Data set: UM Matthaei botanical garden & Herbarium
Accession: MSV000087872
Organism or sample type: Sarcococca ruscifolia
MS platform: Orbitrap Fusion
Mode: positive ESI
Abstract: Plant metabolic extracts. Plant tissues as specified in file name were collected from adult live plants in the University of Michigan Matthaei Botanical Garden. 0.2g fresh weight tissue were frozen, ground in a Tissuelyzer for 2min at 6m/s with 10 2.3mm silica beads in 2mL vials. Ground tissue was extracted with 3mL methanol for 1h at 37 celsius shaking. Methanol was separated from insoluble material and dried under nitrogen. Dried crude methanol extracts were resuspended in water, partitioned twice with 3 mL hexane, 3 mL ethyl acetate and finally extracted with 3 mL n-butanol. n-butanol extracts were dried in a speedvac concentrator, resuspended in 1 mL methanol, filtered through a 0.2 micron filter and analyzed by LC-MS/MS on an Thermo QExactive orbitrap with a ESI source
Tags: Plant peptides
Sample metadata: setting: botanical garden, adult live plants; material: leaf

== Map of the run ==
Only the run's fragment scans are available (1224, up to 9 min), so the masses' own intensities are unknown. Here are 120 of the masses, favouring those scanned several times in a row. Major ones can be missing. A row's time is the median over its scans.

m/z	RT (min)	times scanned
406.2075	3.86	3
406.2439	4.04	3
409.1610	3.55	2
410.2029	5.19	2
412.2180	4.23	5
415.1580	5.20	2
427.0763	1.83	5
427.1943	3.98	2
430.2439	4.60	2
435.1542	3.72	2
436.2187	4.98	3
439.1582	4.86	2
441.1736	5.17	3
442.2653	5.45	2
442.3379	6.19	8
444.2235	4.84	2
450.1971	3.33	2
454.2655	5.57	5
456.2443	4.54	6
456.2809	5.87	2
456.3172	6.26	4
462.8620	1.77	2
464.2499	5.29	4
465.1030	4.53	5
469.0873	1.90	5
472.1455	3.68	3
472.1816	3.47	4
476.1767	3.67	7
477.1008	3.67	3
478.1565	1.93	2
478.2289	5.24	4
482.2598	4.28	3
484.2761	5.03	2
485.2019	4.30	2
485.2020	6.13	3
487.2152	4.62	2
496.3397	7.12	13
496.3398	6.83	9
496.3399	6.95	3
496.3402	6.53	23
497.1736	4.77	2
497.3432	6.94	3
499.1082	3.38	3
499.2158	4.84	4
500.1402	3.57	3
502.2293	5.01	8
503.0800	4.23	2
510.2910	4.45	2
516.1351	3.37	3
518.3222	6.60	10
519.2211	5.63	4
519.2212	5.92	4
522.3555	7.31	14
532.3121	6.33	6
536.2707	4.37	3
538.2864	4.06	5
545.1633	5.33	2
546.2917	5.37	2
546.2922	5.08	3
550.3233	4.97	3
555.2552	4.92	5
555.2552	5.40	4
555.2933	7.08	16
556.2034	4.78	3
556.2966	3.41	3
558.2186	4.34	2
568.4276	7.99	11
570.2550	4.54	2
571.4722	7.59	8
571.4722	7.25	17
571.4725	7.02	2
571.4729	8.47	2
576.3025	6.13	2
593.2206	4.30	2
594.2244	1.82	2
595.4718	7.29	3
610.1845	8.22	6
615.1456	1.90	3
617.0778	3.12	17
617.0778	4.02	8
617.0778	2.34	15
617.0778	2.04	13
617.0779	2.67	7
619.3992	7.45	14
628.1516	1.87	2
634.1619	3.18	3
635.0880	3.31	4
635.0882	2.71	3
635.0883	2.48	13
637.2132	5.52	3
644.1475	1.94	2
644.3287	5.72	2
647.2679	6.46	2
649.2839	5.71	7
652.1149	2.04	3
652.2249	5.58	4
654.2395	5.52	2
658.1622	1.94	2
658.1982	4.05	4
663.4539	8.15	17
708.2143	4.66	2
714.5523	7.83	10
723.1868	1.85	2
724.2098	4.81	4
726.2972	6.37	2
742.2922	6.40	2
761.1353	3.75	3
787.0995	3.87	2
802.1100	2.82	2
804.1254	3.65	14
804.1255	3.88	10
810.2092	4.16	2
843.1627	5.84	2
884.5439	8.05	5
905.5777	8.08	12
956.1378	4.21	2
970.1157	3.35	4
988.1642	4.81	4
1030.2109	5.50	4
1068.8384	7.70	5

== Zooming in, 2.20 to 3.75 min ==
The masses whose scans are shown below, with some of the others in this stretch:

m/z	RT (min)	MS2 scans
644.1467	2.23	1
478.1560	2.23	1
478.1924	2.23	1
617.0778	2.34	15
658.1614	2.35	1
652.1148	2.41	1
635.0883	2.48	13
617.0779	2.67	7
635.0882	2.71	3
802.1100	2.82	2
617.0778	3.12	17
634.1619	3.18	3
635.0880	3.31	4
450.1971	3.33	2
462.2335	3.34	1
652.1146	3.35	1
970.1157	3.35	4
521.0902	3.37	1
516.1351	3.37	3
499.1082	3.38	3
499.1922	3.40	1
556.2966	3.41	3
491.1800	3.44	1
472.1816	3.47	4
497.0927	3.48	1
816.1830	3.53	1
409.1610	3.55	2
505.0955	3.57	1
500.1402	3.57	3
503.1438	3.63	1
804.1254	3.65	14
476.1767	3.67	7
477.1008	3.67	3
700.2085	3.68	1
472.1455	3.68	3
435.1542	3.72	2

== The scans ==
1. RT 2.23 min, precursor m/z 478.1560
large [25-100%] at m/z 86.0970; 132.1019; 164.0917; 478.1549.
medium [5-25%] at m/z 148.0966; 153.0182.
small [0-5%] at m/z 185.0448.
Assigned ions: 164.0917 C6H14NO4+, 153.0182 C7H5O4+. Level 4: C19H28NO13+.

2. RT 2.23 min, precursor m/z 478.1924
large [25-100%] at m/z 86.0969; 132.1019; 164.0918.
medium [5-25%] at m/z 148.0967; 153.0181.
Tentative composition C20H32NO12+. (p = 0.85) Class: Pyridines and derivatives. A better scan would help confirm this.

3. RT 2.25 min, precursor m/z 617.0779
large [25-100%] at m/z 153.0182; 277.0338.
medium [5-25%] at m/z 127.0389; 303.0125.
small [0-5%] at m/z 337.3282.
Fragment formulas: 277.0338 C13H9O7+, 153.0182 C7H5O4+. Composition C27H21O17+; not identified further. (p = 0.99) Class: Tannins.

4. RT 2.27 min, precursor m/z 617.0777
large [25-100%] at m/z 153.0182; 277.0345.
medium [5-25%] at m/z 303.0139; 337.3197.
Assigned ions: 277.0345 C13H9O7+, 153.0182 C7H5O4+. Composition C27H21O17+; not identified further. (p = 0.99) Class: Tannins.

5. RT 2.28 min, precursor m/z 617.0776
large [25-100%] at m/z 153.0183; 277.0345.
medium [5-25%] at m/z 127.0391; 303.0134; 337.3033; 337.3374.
Fragments: 277.0345 C13H9O7+, 153.0183 C7H5O4+, 127.0391 C6H7O3+. Composition C27H21O17+; not identified further. (p = 0.99) Class: Tannins.

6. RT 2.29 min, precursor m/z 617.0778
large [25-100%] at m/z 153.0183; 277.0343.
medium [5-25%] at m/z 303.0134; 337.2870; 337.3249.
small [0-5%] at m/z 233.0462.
Assigned product ions: 277.0343 C13H9O7+, 153.0183 C7H5O4+. Composition C27H21O17+; not identified further. (p = 0.99) Class: Tannins.

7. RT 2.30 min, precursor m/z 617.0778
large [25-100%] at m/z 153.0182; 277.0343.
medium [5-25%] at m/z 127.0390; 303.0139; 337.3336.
Peaks explained: 277.0343 C13H9O7+, 153.0182 C7H5O4+. Composition C27H21O17+; not identified further. (p = 0.99) Class: Tannins.

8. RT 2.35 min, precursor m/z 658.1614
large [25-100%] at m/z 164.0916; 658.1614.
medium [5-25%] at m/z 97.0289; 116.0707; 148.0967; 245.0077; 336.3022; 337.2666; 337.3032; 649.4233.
By mass alone: 148.0967 C6H14NO3+, 116.0707 C5H10NO2+, 97.0289 C5H5O2+.

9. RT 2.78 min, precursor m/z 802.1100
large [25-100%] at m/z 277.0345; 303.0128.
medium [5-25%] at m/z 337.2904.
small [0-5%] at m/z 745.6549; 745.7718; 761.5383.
[M+NH4]+ of C34H24O22; a weak lead is Pedunculagin, O=C1OCC2OC(O)C3OC(=O)c4cc(O)c(O)c(O)c4-c4c(cc(O)c(O)c4O)C(=O)OC3C2OC(=O)c2cc(O)c(O)c(O)c2-c2c1cc(O)c(O)c2O or something close to it. (p = 0.50). Class: Tannins.
Chance of each structure for C34H24O22 [M+NH4]+: Pedunculagin, O=C1OCC2OC(O)C3OC(=O)c4cc(O)c(O)c(O)c4-c4c(cc(O)c(O)c4O)C(=O)OC3C2OC(=O)c2cc(O)c(O)c(O)c2-c2c1cc(O)c(O)c2O, p=10%; not listed, p=90%

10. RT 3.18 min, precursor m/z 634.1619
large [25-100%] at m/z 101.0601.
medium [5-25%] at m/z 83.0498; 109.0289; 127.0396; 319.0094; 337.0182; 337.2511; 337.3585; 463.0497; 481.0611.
By mass alone: 127.0396 C6H7O3+, 109.0289 C6H5O2+, 101.0601 C5H9O2+, 83.0498 C5H7O+.

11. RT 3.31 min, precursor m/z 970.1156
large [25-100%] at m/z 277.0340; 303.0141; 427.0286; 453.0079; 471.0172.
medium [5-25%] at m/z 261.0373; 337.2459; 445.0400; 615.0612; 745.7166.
Assigned product ions: 445.0400 C20H13O12+, 427.0286 C20H11O11+, 277.0340 C13H9O7+. Composition C41H32NO27+; not identified further. (p = 0.96) Class: Tannins.

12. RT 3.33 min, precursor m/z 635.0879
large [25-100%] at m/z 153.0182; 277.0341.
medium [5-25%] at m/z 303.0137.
Assigned product ions: 277.0341 C13H9O7+, 153.0182 C7H5O4+. Composition C27H23O18+; not identified further. (p = 1.00) Class: Tannins.

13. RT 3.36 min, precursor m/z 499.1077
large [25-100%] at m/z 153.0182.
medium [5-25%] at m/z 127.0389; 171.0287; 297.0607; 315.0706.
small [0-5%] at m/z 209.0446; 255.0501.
Assigned ions: 297.0607 C13H13O8+, 171.0287 C7H7O5+, 153.0182 C7H5O4+. [M+H]+ of C21H22O14; a weak lead is COC(=O)c1cc(O)c(O)c(OC2OC(COC(=O)c3cc(O)c(O)c(O)c3)C(O)C(O)C2O)c1 or something close to it. (p = 0.52)

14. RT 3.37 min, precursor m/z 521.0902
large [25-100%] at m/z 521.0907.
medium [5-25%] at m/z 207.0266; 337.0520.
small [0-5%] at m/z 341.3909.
Comes out with scan 13, and the two masses fit one molecule, C21H22O14, as [M+H]+ there and [M+Na]+ here. So this ion is probably C21H22NaO14+.

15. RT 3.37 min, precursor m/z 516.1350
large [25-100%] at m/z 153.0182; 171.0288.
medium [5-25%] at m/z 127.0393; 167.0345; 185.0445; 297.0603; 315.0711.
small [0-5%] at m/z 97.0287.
Comes out with scan 13, and together they fit one molecule, C21H22O14, as [M+H]+ there and [M+NH4]+ here. The ion is then C21H26NO14+.

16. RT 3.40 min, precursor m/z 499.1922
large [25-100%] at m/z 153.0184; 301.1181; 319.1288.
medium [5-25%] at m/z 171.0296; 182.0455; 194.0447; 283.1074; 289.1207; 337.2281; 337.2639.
Fragments: 319.1288 C16H19N2O5+, 153.0184 C7H5O4+. C22H31N2O11+; most likely C22H30N2O11 as [M+H]+. No structure assigned. (p = 0.81)

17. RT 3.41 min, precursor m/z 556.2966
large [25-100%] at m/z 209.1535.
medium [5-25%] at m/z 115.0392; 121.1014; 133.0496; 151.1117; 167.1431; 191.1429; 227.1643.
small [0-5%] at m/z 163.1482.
Assigned product ions: 209.1535 C13H21O2+, 151.1117 C10H15O+. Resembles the [M+NH4]+ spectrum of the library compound (CC(C=CC1(O)C(C)CC(=O)CC1(C)C)OC1OC(COC2OCC(O)C(O)C2O)C(O)C(O)C1O, m/z 538.2858); the precursor differs by +H2O. Ion formula C24H46NO13+. The scaffold is a hypothesis.

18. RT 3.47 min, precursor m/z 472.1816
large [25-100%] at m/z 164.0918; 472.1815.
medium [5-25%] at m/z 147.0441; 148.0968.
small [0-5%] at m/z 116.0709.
Composition C21H30NO11+; not identified further. (p = 0.96) Class: Cinnamic acids and derivatives.

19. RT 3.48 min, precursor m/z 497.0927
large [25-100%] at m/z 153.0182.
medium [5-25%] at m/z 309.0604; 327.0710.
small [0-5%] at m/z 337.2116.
Composition C21H21O14+; not identified further. (p = 1.00)

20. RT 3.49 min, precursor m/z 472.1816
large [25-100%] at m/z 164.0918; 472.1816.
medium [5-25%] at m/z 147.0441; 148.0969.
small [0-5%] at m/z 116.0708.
Assigned ions: 164.0918 C6H14NO4+, 148.0969 C6H14NO3+, 147.0441 C9H7O2+, 116.0708 C5H10NO2+. Composition C21H30NO11+; not identified further. (p = 0.96) Class: Cinnamic acids and derivatives.

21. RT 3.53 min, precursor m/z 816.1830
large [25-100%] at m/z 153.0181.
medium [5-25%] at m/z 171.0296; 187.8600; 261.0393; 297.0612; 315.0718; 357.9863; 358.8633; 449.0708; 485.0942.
Assigned product ions: 485.0942 C20H21O14+, 315.0718 C13H15O9+, 153.0181 C7H5O4+. C33H38NO23+; most likely C33H34O23 as [M+NH4]+. No structure assigned. (p = 0.73)

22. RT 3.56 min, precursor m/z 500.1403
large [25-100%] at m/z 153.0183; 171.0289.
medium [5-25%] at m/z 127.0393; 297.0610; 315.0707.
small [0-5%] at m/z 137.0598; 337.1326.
Assigned product ions: 315.0707 C13H15O9+, 297.0610 C13H13O8+, 171.0289 C7H7O5+, 153.0183 C7H5O4+. C21H26NO13+; most likely C21H22O13 as [M+NH4]+. No structure assigned. (p = 0.99).
Chance of each structure for C21H22O13 [M+NH4]+: COc1cc(C(=O)O)ccc1OC1OC(COC(=O)c2cc(O)c(O)c(O)c2)C(O)C(O)C1O, p=45%; Myrciaphenone B, CC(=O)c1c(O)cc(O)cc1OC1OC(COC(=O)c2cc(O)c(O)c(O)c2)C(O)C(O)C1O, p=10%; COc1cc(C(=O)OC2OC(COC(=O)c3cc(O)c(O)c(O)c3)C(O)C(O)C2O)ccc1O, p=7%; not listed, p=38%

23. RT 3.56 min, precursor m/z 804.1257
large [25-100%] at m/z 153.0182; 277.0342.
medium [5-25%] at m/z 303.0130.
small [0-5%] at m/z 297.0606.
Fragments: 297.0606 C13H13O8+, 277.0342 C13H9O7+, 153.0182 C7H5O4+. [M+NH4]+ of C34H26O22; a weak lead is O=C(OC1OC2COC(=O)c3cc(O)c(O)c(O)c3-c3c(cc(O)c(O)c3O)C(=O)OC(C2O)C1OC(=O)c1cc(O)c(O)c(O)c1)c1cc(O)c(O)c(O)c1 or something close to it. (p = 0.52) Class: Tannins.

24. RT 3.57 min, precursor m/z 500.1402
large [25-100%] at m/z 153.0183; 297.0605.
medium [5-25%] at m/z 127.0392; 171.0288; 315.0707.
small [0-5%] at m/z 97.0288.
Assigned ions: 297.0605 C13H13O8+, 153.0183 C7H5O4+. C21H26NO13+; most likely C21H22O13 as [M+NH4]+. No structure assigned. (p = 0.99).
Chance of each structure for C21H22O13 [M+NH4]+: COc1cc(C(=O)O)ccc1OC1OC(COC(=O)c2cc(O)c(O)c(O)c2)C(O)C(O)C1O, p=45%; Myrciaphenone B, CC(=O)c1c(O)cc(O)cc1OC1OC(COC(=O)c2cc(O)c(O)c(O)c2)C(O)C(O)C1O, p=10%; COc1cc(C(=O)OC2OC(COC(=O)c3cc(O)c(O)c(O)c3)C(O)C(O)C2O)ccc1O, p=7%; not listed, p=38%

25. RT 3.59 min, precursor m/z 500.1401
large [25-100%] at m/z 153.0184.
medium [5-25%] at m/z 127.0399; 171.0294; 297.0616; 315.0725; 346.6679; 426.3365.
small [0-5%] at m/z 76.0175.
Peaks explained: 297.0616 C13H13O8+, 171.0294 C7H7O5+, 153.0184 C7H5O4+. C21H26NO13+; most likely C21H22O13 as [M+NH4]+. No structure assigned. (p = 0.99).
Chance of each structure for C21H22O13 [M+NH4]+: COc1cc(C(=O)O)ccc1OC1OC(COC(=O)c2cc(O)c(O)c(O)c2)C(O)C(O)C1O, p=45%; Myrciaphenone B, CC(=O)c1c(O)cc(O)cc1OC1OC(COC(=O)c2cc(O)c(O)c(O)c2)C(O)C(O)C1O, p=10%; COc1cc(C(=O)OC2OC(COC(=O)c3cc(O)c(O)c(O)c3)C(O)C(O)C2O)ccc1O, p=7%; not listed, p=38%

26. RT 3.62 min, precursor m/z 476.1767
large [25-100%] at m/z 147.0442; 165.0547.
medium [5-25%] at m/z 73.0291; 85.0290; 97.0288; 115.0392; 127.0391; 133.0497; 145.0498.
Fragments: 165.0547 C9H9O3+, 145.0498 C6H9O4+, 133.0497 C5H9O4+, 115.0392 C5H7O3+, 97.0288 C5H5O2+, 85.0290 C4H5O2+. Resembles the [M+NH4]+ spectrum of Gaultherin (COC(=O)c1ccccc1OC1OC(COC2OCC(O)C(O)C2O)C(O)C(O)C1O, m/z 464.1763); the precursor differs by +C. That gives C20H26O12 ([M+NH4]+). The formula is firmer than the structure.

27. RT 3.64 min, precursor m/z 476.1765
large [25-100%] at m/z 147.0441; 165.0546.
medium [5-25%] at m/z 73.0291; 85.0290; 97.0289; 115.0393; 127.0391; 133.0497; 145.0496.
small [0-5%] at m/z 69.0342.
Peaks explained: 165.0546 C9H9O3+, 133.0497 C5H9O4+. Level 3: related to the [M+NH4]+ ion of Gaultherin, COC(=O)c1ccccc1OC1OC(COC2OCC(O)C(O)C2O)C(O)C(O)C1O, with +C (+12.0000 Da). Ion C20H30NO12+, neutral C20H26O12. The formula is firmer than the structure.

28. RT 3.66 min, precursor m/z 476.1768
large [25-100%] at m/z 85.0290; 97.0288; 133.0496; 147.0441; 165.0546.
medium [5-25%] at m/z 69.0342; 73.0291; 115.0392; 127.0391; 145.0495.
Fragments: 165.0546 C9H9O3+, 133.0496 C5H9O4+. Level 3: related to the [M+NH4]+ ion of Gaultherin, COC(=O)c1ccccc1OC1OC(COC2OCC(O)C(O)C2O)C(O)C(O)C1O, with +C (+12.0000 Da). So [M+NH4]+ of C20H26O12. Treat the relationship as a lead only.

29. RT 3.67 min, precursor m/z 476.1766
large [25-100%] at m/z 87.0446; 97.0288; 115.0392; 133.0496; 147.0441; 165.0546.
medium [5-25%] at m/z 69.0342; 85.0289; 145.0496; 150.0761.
Assigned ions: 165.0546 C9H9O3+, 133.0496 C5H9O4+. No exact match. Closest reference: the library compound, O=C(O)CCc1cc2ccoc2cc1OC1OC(COC2OCC(O)(CO)C2O)C(O)C(O)C1O ([M+NH4]+ 518.1868), shifted by -42.0106 (-C2H2O). Ion C20H30NO12+, neutral C20H26O12. The link is tentative.

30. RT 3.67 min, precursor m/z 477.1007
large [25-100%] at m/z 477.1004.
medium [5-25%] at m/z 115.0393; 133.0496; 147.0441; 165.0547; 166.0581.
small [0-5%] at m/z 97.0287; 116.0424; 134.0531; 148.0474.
[M+Na]+ of C20H22O12; a weak lead is COc1cc(O)ccc1OC1OC(COC(=O)c2cc(O)c(O)c(O)c2)C(O)C(O)C1O or something close to it. (p = 0.52) Class: Organooxygen compounds. This ion alone may not settle the call.

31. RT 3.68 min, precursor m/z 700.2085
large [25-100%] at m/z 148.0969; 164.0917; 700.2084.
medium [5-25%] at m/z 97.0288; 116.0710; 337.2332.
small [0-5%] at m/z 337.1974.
By mass alone: 148.0969 C6H14NO3+, 116.0710 C5H10NO2+, 97.0288 C5H5O2+.

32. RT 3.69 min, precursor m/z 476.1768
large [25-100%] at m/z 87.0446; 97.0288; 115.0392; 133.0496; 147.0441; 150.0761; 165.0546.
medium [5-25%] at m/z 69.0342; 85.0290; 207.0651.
Fragment formulas: 165.0546 C9H9O3+, 133.0496 C5H9O4+, 115.0392 C5H7O3+. Composition C20H30NO12+; not identified further. (p = 1.00)

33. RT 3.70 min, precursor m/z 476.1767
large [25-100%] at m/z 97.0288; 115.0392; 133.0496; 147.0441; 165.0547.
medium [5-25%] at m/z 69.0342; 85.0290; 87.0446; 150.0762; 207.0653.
Peaks explained: 165.0547 C9H9O3+, 147.0441 C9H7O2+, 133.0496 C5H9O4+, 115.0392 C5H7O3+, 97.0288 C5H5O2+, 87.0446 C4H7O2+. Composition C20H30NO12+; not identified further. (p = 1.00)

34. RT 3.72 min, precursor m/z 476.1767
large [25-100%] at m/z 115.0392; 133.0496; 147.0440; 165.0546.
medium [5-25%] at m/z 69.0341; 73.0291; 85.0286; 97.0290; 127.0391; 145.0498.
C20H30NO12+; most likely C20H26O12 as [M+NH4]+. No structure assigned. (p = 0.98).
Chance of each structure for C20H26O12 [M+NH4]+: p-Coumaric acid 4-[apiosyl-(1->2)-glucoside], O=C(O)C=Cc1ccc(OC2OC(CO)C(O)C(O)C2OC2OCC(O)(CO)C2O)cc1, p=12%; O=C(O)C=Cc1ccc(OC2OC(COC3OCC(O)(CO)C3O)C(O)C(O)C2O)cc1 (in silico), p=6%; O=C(C=Cc1ccc(O)cc1)OC1OC(COC2OCC(O)(CO)C2O)C(O)C(O)C1O (in silico), p=3%; O=C(O)C=Cc1ccccc1OC1OC(COC2OCC(O)(CO)C2O)C(O)C(O)C1O (in silico), p=3%; not listed, p=76%

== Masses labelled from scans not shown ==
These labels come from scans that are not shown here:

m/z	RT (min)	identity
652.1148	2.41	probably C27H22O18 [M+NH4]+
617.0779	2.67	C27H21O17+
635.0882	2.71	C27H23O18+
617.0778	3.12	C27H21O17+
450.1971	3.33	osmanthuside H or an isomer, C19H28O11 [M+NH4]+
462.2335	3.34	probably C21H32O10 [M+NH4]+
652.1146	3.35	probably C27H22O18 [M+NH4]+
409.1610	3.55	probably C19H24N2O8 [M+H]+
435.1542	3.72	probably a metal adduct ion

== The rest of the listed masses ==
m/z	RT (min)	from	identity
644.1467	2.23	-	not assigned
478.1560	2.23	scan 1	C19H28NO13+
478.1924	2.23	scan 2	tentatively C20H32NO12+
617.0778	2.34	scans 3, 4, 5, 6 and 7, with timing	probably [M+H-H2O]+ of the molecule that gives 652.1148 (C27H22O18)
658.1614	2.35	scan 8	not assigned
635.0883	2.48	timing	probably [M+H]+ of the molecule that gives 652.1148 (C27H22O18)
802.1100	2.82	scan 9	tentatively Pedunculagin or an isomer, C34H24O22 [M+NH4]+
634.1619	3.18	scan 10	not assigned
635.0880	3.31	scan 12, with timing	probably [M+H]+ of the molecule that gives 652.1146 (C27H22O18)
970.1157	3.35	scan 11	C41H32NO27+
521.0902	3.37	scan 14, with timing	probably [M+Na]+ of the molecule that gives 499.1082 (C21H22O14)
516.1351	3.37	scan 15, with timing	probably [M+NH4]+ of the molecule that gives 499.1082 (C21H22O14)
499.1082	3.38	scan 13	tentatively COC(=O)c1cc(O)c(O)c(OC2OC(COC(=O)c3cc(O)c(O)c(O)c3)C(O)C(O)C2O)c1 or an isomer, C21H22O14 [M+H]+
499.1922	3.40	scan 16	probably C22H30N2O11 [M+H]+
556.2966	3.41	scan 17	C24H46NO13+
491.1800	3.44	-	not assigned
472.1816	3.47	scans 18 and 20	C21H30NO11+
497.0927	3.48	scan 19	C21H21O14+
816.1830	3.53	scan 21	probably C33H34O23 [M+NH4]+
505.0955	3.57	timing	probably [M+Na]+ of the molecule that gives 500.1402 (C21H22O13)
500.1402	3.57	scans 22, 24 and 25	probably C21H22O13 [M+NH4]+
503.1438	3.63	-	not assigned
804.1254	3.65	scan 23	tentatively O=C(OC1OC2COC(=O)c3cc(O)c(O)c(O)c3-c3c(cc(O)c(O)c3O)C(=O)OC(C2O)C1OC(=O)c1cc(O)c(O)c(O)c1)c1cc(O)c(O)c(O)c1 or an isomer, C34H26O22 [M+NH4]+
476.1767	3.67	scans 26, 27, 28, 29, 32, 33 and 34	probably C20H26O12 [M+NH4]+
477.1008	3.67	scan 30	tentatively COc1cc(O)ccc1OC1OC(COC(=O)c2cc(O)c(O)c(O)c2)C(O)C(O)C1O or an isomer, C20H22O12 [M+Na]+
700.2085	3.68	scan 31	not assigned
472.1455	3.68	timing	probably [M+NH4]+ of the molecule that gives 477.1008 (C20H22O12)

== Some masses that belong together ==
- At 2.41 min, 3 masses probably come from one molecule, C27H22O18: 652.1148 [M+NH4]+, 635.0883 [M+H]+ and 617.0778 [M+H-H2O]+.
- At 3.35 min, 2 masses probably come from one molecule, C27H22O18: 652.1146 [M+NH4]+ and 635.0880 [M+H]+.
- At 3.38 min, 3 masses probably come from one molecule, tentatively COC(=O)c1cc(O)c(O)c(OC2OC(COC(=O)c3cc(O)c(O)c(O)c3)C(O)C(O)C2O)c1 or an isomer (C21H22O14): 499.1082 [M+H]+, 521.0902 [M+Na]+ and 516.1351 [M+NH4]+.
- At 3.57 min, 2 masses probably come from one molecule, C21H22O13: 500.1402 [M+NH4]+ and 505.0955 [M+Na]+.
- At 3.67 min, 2 masses probably come from one molecule, tentatively COc1cc(O)ccc1OC1OC(COC(=O)c2cc(O)c(O)c(O)c2)C(O)C(O)C1O or an isomer (C20H22O12): 477.1008 [M+Na]+ and 472.1455 [M+NH4]+.